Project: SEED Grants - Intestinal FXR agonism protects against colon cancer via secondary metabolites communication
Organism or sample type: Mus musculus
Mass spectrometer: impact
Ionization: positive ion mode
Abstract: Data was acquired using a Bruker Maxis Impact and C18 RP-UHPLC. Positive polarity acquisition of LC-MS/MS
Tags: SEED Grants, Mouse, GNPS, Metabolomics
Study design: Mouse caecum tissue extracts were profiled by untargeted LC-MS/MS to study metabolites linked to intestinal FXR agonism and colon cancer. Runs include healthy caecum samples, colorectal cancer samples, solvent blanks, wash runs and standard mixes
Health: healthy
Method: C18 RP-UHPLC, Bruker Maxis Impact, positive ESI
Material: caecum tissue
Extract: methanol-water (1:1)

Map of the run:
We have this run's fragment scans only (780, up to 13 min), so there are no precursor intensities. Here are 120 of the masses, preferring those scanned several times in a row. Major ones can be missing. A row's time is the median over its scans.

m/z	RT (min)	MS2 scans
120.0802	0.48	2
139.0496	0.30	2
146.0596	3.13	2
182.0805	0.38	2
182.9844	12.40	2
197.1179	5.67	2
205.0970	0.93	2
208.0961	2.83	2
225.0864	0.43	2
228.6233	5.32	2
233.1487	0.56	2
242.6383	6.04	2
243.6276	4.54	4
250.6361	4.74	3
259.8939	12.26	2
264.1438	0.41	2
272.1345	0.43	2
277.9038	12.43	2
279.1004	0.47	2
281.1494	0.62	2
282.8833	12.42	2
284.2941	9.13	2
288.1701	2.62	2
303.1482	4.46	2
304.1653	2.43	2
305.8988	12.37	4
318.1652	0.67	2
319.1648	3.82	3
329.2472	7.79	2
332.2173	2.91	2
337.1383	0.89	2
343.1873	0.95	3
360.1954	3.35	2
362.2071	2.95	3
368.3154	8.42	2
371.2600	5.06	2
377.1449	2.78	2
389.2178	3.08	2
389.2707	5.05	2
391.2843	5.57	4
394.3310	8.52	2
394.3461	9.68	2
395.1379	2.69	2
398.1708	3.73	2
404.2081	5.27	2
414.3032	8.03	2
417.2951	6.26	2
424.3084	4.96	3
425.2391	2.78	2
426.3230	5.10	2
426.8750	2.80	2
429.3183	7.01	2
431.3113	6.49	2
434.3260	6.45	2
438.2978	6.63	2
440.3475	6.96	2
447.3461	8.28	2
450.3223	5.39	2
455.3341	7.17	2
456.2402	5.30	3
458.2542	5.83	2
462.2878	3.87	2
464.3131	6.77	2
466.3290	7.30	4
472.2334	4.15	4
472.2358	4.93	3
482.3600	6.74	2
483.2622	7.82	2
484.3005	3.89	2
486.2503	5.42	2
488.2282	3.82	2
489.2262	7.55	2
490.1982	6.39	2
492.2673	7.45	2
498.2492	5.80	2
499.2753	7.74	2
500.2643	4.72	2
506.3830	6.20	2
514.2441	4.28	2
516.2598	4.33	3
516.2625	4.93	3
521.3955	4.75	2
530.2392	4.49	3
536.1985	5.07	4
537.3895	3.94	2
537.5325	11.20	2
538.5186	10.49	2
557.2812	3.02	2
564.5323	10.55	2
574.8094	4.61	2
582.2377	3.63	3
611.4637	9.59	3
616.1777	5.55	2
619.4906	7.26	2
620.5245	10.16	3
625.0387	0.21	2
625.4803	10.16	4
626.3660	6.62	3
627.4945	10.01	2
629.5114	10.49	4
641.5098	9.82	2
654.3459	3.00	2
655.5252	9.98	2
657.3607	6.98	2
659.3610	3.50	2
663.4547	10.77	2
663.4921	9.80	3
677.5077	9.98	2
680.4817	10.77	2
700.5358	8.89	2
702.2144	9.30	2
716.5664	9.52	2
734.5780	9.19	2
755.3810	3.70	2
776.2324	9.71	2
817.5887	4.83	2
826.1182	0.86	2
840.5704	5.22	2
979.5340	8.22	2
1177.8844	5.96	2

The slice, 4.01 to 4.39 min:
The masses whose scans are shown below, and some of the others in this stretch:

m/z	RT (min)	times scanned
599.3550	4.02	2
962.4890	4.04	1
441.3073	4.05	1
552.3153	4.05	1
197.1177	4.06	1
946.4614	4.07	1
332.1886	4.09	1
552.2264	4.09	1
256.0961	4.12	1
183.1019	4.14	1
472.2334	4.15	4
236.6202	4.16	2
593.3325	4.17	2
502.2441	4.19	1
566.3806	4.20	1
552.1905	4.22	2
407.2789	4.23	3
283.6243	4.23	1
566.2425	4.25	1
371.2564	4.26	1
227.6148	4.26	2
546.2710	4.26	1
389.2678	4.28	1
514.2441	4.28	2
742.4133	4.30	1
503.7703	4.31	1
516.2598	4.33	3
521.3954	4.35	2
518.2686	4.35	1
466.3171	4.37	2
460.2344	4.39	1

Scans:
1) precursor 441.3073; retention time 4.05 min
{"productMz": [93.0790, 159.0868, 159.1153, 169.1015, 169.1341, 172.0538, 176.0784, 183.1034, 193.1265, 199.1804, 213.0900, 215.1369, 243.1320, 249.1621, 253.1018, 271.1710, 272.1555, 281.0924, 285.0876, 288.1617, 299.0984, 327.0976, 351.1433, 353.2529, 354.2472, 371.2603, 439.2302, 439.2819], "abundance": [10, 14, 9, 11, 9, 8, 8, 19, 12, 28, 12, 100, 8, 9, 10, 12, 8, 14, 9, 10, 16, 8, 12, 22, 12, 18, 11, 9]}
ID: Tentative composition C22H41N4O5+. A better scan would help confirm this. Some main peaks are unassigned, so the spectrum may be mixed.

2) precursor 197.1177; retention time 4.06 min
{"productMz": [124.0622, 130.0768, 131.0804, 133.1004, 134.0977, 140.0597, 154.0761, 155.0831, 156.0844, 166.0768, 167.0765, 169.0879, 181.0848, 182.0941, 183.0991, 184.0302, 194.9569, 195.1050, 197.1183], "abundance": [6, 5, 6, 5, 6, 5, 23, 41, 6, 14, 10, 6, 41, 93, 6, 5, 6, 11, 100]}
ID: Fragments with one fitting formula: 133.1004 C10H13+. No formula scored well. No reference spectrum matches.

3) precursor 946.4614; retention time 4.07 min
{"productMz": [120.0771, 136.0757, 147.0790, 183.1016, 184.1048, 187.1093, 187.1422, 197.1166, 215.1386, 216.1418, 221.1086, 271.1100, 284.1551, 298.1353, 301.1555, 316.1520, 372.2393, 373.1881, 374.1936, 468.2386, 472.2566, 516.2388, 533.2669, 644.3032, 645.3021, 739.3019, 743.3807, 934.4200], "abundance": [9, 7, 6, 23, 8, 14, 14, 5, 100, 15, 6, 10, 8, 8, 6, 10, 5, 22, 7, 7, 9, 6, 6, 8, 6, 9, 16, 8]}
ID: Losses from the precursor: C8H13NO5 to 743.3807. Fragments with one fitting formula: 136.0757 C8H10NO+. No formula scored well. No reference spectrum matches.

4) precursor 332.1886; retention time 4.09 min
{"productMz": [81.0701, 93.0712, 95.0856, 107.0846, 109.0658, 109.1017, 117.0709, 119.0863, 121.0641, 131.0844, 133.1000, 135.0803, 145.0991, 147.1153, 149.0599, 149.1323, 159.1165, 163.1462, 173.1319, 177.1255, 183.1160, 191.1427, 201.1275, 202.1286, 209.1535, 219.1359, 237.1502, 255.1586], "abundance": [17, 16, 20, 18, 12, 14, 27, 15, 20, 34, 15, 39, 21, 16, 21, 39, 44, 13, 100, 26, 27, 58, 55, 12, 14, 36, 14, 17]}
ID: Composition C16H30NO4S+; not identified further.
Assigned peaks: 81.0701: C6H9+; 95.0856: C7H11+; 107.0846: C8H11+; 109.1017: C8H13+; 121.0641: C8H9O+; 131.0844: C10H11+; 133.1000: C10H13+; 135.0803: C9H11O+; 147.1153: C11H15+; 149.0599: C9H9O2+; 149.1323: C11H17+; 159.1165: C12H15+; 173.1319: C13H17+; 183.1160: C14H15+; 191.1427: C13H19O+; 201.1275: C14H17O+; 209.1535: C13H21O2+; 219.1359: C14H19O2+; 237.1502: C11H25O3S+ (loss of C5H5NO); 255.1586: C14H23O4+ (loss of C2H7NS)

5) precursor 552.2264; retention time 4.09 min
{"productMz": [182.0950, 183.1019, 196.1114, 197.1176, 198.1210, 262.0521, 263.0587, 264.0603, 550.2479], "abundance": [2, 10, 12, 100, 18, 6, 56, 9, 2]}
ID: Tentative composition C23H38NO14+. A better scan would help confirm this.
Assigned peaks: 183.1019: C10H15O3+; 196.1114: C14H14N+; 197.1176: C11H17O3+; 263.0587: C6H15O11+

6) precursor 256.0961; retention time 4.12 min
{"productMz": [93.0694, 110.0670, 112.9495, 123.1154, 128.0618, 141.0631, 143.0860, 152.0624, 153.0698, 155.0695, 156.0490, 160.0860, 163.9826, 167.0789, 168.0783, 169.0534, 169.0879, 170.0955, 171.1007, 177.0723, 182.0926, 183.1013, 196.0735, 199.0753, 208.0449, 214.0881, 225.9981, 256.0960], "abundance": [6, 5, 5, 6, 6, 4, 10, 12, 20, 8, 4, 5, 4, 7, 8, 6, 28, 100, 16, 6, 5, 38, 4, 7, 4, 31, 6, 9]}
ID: Tentatively 4-(4-acetamidophenyl)benzoic acid, CC(=O)Nc1ccc(-c2ccc(C(=O)O)cc2)cc1 (C15H13NO3, [M+H]+). Likely class: Benzene and substituted derivatives.
Assigned peaks: 93.0694: C7H9+; 143.0860: C11H11+; 152.0624: C12H8+•; 153.0698: C12H9+; 169.0879: C12H11N+•; 170.0955: C12H12N+ (loss of C3H2O3); 199.0753: C13H11O2+ (loss of C2H3NO); 256.0960: precursor
Chance of each structure for C15H13NO3 [M+H]+: 4-(4-acetamidophenyl)benzoic acid, CC(=O)Nc1ccc(-c2ccc(C(=O)O)cc2)cc1 57%; 4-(3-acetamidophenyl)benzoic acid, CC(=O)Nc1cccc(-c2ccc(C(=O)O)cc2)c1 3%; other 40%

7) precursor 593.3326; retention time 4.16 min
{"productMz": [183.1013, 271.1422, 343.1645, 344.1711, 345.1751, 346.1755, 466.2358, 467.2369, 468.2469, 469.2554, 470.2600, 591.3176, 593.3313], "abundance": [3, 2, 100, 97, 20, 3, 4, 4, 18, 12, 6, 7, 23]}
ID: C33H45N4O6+; most likely C33H44N4O6 as [M+H]+. No structure assigned.
Assigned peaks: 343.1645: C19H23N2O4+; 344.1711: C19H24N2O4+•; 466.2358: C31H32NO3+; 468.2469: C26H34N3O5+; 469.2554: C28H37O6+; 593.3313: precursor
Chance of each structure for C33H44N4O6 [M+H]+: CCC1=C(C)C(=O)NC1CC1=NC(=Cc2[nH]c(CC3NC(=O)C(CC)C3C)c(C)c2CCC(=O)O)C(CCC(=O)O)=C1C (in silico) 12%; CCC=C(C)C(Cc1[nH]c(C=C2N=C(CC3NC(=O)C(C)=C3CC)C(C)=C2CCC(=O)O)c(CCC(=O)O)c1C)NC=O 4%; other 84%

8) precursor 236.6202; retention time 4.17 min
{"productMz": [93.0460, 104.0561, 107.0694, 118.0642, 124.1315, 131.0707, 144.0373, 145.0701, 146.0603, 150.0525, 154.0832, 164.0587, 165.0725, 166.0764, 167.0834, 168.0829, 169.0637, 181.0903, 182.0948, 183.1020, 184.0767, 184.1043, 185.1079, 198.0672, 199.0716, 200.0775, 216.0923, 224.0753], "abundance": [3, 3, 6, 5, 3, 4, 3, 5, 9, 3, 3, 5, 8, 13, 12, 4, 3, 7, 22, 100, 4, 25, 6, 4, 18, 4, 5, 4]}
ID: No formula scored well. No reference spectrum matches.

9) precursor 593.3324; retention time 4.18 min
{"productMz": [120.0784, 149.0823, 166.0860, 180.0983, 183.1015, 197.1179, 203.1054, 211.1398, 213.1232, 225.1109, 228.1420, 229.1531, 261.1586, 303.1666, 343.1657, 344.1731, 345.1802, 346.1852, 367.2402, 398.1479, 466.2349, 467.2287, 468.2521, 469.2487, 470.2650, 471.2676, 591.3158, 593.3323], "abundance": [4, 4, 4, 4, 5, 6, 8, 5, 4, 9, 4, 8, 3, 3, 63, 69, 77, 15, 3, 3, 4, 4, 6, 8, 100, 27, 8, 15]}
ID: C33H45N4O6+; most likely C33H44N4O6 as [M+H]+. No structure assigned. Likely class: Tetrapyrroles and derivatives.
Assigned peaks: 149.0823: C7H9N4+; 166.0860: C9H12NO2+; 183.1015: C10H15O3+; 203.1054: C13H15O2+; 211.1398: C6H19N4O4+; 225.1109: C12H17O4+; 229.1531: C11H21N2O3+; 343.1657: C19H23N2O4+; 344.1731: C22H22N3O+; 345.1802: C19H25N2O4+; 468.2521: C31H34NO3+; 469.2487: C30H33N2O3+; 593.3323: precursor
Chance of each structure for C33H44N4O6 [M+H]+: Urobilinogen, CCC1=C(C)C(Cc2[nH]c(Cc3[nH]c(CC4NC(=O)C(C)=C4CC)c(C)c3CCC(=O)O)c(CCC(=O)O)c2C)NC1=O 49%; CCC1=C(C)C(Cc2[nH]c(Cc3[nH]c(CC4NC(=O)C(CC)=C4C)c(C)c3CCC(=O)O)c(CCC(=O)O)c2C)NC1=O 3%; CCC=C(C)C(Cc1[nH]c(C=C2N=C(CC3NC(=O)C(C)=C3CC)C(C)=C2CCC(=O)O)c(CCC(=O)O)c1C)NC=O 3%; other 45%

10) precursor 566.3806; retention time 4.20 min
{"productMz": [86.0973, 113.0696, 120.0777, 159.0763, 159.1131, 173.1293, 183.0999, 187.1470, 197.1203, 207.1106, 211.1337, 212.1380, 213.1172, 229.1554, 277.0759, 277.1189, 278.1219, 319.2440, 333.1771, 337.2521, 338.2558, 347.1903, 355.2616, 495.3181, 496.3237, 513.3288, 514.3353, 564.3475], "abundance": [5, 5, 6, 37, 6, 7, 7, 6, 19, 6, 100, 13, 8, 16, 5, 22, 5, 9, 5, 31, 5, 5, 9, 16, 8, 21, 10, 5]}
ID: C30H52N3O7+; most likely C30H51N3O7 as [M+H]+. No structure assigned. Likely class: Steroids and steroid derivatives.
Assigned peaks: 113.0696: C5H9N2O+; 159.0763: C6H11N2O3+; 159.1131: C7H15N2O2+; 187.1470: C14H19+; 197.1203: C14H15N+•; 211.1337: C15H17N+•; 229.1554: C11H21N2O3+; 277.1189: C14H17N2O4+; 355.2616: C24H35O2+; 495.3181: C30H43N2O4+; 496.3237: C27H46NO7+ (loss of C3H6N2); 513.3288: C30H45N2O5+ (loss of 2 H2O + NH3)

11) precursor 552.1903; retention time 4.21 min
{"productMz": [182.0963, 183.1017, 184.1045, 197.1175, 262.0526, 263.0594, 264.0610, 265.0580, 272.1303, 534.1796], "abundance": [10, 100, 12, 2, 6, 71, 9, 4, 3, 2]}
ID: No formula scored well. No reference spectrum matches.

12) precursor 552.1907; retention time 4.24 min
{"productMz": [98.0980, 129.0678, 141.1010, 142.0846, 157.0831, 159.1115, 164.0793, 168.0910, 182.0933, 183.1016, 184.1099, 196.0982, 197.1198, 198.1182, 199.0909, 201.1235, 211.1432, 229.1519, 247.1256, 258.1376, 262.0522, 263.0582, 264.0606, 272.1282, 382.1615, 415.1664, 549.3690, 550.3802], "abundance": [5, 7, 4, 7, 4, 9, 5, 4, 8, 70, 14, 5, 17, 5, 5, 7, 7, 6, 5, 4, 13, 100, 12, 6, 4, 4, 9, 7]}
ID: Tentative composition C22H34NO15+.
Assigned peaks: 183.1016: C10H15O3+; 197.1198: C14H15N+•; 263.0582: C16H9NO3+•; 272.1282: C16H18NO3+

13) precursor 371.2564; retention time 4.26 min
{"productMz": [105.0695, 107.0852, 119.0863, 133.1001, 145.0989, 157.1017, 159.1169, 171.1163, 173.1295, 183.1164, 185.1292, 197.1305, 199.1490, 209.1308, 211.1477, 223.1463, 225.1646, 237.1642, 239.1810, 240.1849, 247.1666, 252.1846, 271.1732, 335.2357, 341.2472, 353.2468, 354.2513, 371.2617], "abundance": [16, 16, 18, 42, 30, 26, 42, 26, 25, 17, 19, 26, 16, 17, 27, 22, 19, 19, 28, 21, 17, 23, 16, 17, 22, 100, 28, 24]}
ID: Composition C24H35O3+; not identified further. A better scan would help confirm this.

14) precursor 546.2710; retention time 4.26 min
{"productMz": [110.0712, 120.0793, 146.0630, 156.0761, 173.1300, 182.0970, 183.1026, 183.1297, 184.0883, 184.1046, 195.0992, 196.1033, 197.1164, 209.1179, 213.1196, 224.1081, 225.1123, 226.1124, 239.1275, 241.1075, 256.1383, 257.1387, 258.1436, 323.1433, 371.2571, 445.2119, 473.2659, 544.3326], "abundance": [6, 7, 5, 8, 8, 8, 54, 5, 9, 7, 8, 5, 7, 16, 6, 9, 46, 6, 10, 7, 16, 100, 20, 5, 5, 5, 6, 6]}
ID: Tentative composition C26H44NO9S+. A better scan would help confirm this.
Assigned peaks: 120.0793: C8H10N+; 146.0630: C6H12NOS+; 182.0970: C13H12N+; 183.1026: C13H13N+•; 197.1164: C11H17O3+; 209.1179: C12H17O3+; 225.1123: C12H17O4+; 239.1275: C13H19O4+; 241.1075: C12H17O5+; 256.1383: C9H22NO7+; 257.1387: C13H21O5+; 371.2571: C24H35O3+
Chance of each structure for C26H43NO9S [M+H]+: CC(CCC(=O)NCC(=O)O)C1CCC2C3C(O)CC4CC(OS(=O)(=O)O)CCC4(C)C3CC(O)C12C 22%; CC(CCC(=O)NCC(=O)O)C1CCC2C3C(OS(=O)(=O)O)CC4CC(O)CCC4(C)C3CC(O)C12C 13%; Cholane glycine derivative, CC(CCC(=O)NCC(=O)O)C1CCC2C3C(O)CC4CC(O)CCC4(C)C3CC(OS(=O)(=O)O)C12C 4%; other 61%

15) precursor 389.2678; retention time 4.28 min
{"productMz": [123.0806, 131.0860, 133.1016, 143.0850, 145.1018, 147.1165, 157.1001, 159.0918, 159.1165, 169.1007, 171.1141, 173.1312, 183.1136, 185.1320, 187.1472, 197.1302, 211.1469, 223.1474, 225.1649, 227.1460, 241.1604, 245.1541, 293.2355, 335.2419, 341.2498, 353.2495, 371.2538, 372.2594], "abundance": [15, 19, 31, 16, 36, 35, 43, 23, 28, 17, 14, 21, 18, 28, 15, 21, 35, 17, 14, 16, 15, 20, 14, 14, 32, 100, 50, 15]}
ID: Composition C24H37O4+; not identified further.

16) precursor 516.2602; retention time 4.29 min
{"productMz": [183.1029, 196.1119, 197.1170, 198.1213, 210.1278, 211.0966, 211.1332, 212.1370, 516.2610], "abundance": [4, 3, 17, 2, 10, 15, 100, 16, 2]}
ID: Tentative composition C28H38NO8+. A better scan would help confirm this.
Assigned peaks: 197.1170: C11H17O3+; 210.1278: C15H16N+; 211.0966: C11H15O4+; 211.1332: C12H19O3+; 516.2610: precursor

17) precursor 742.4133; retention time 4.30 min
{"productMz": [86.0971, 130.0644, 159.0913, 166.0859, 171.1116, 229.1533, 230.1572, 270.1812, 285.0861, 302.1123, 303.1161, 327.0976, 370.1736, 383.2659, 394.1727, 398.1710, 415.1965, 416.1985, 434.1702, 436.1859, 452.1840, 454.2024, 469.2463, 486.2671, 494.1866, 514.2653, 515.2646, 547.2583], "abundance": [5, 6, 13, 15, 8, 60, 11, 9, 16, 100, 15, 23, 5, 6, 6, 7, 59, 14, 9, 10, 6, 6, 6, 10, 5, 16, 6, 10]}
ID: Tentative composition C37H56N7O9+.
Assigned peaks: 86.0971: C5H12N+; 130.0644: C9H8N+; 159.0913: C10H11N2+; 166.0859: C9H12NO2+; 171.1116: C8H15N2O2+; 229.1533: C11H21N2O3+; 270.1812: C13H24N3O3+; 370.1736: C20H24N3O4+; 434.1702: C24H24N3O5+; 436.1859: C24H26N3O5+; 454.2024: C18H28N7O7+; 494.1866: C21H28N5O9+; 514.2653: C26H36N5O6+; 547.2583: C26H37N5O8+•

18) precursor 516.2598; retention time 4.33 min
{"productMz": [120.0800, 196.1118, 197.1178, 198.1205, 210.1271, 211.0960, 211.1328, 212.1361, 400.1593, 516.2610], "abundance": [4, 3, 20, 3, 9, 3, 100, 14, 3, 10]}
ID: Tentative composition C28H38NO8+. A better scan would help confirm this.
Assigned peaks: 197.1178: C11H17O3+; 210.1271: C15H16N+; 211.1328: C12H19O3+; 516.2610: precursor

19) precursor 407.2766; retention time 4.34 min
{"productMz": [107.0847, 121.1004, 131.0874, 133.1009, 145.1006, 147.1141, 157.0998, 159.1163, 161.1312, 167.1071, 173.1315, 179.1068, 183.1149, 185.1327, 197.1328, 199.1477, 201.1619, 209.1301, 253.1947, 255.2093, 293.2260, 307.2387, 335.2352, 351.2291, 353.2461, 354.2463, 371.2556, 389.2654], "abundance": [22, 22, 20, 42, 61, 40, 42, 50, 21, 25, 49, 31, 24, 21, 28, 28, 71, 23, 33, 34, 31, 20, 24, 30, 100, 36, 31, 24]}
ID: C24H39O5+; most likely C24H38O5 as [M+H]+. No structure assigned.
Assigned peaks: 107.0847: C8H11+; 121.1004: C9H13+; 133.1009: C10H13+; 145.1006: C11H13+; 157.0998: C12H13+; 159.1163: C12H15+; 161.1312: C12H17+; 167.1071: C10H15O2+; 173.1315: C13H17+; 179.1068: C11H15O2+; 185.1327: C14H17+; 197.1328: C15H17+; 199.1477: C15H19+; 201.1619: C15H21+; 255.2093: C19H27+; 293.2260: C22H29+; 335.2352: C24H31O+; 353.2461: C24H33O2+ (loss of 3 H2O); 371.2556: C24H35O3+ (loss of 2 H2O); 389.2654: C24H37O4+ (loss of H2O)

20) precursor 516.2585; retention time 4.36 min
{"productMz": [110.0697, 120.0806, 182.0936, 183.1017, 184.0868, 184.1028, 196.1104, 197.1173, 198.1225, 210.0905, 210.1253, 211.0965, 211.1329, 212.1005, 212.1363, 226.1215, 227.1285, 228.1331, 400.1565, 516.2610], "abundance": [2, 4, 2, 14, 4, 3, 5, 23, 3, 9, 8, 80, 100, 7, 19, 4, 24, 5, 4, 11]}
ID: Tentative composition C28H38NO8+. A better scan would help confirm this.
Assigned peaks: 183.1017: C10H15O3+; 196.1104: C14H14N+; 197.1173: C11H17O3+; 210.0905: C14H12NO+; 211.0965: C11H15O4+; 211.1329: C12H19O3+; 226.1215: C15H16NO+; 227.1285: C12H19O4+; 516.2610: precursor

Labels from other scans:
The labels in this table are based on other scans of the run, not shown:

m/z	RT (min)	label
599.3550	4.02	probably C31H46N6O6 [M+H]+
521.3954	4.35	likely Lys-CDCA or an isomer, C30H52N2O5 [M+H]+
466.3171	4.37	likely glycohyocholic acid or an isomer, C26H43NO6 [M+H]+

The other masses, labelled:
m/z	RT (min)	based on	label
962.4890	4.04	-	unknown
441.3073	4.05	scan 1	tentatively C22H41N4O5+ (the spectrum may be mixed)
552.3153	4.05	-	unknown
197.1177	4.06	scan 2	unknown
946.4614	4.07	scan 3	unknown
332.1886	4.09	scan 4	C16H30NO4S+
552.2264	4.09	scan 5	tentatively C23H38NO14+
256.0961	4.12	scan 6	tentatively 4-(4-acetamidophenyl)benzoic acid, C15H13NO3 [M+H]+
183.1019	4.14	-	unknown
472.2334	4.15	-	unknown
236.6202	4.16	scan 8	unknown
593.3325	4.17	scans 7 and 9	probably C33H44N4O6 [M+H]+
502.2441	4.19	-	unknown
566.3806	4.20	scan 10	probably C30H51N3O7 [M+H]+
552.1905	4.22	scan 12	tentatively C22H34NO15+
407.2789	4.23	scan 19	probably C24H38O5 [M+H]+
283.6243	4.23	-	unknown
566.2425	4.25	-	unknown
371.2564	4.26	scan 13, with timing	probably [M+H-2H2O]+ of the molecule that gives 407.2789 (C24H38O5)
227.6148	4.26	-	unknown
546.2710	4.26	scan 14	tentatively C26H44NO9S+
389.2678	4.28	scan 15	probably C24H37O4+
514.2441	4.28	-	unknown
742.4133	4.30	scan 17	tentatively C37H56N7O9+
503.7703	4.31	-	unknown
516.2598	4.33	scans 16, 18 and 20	tentatively C28H38NO8+
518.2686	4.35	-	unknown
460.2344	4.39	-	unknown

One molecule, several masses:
- At 4.23 min, 2 masses probably come from one molecule, C24H38O5: 407.2789 [M+H]+ and 371.2564 [M+H-2H2O]+.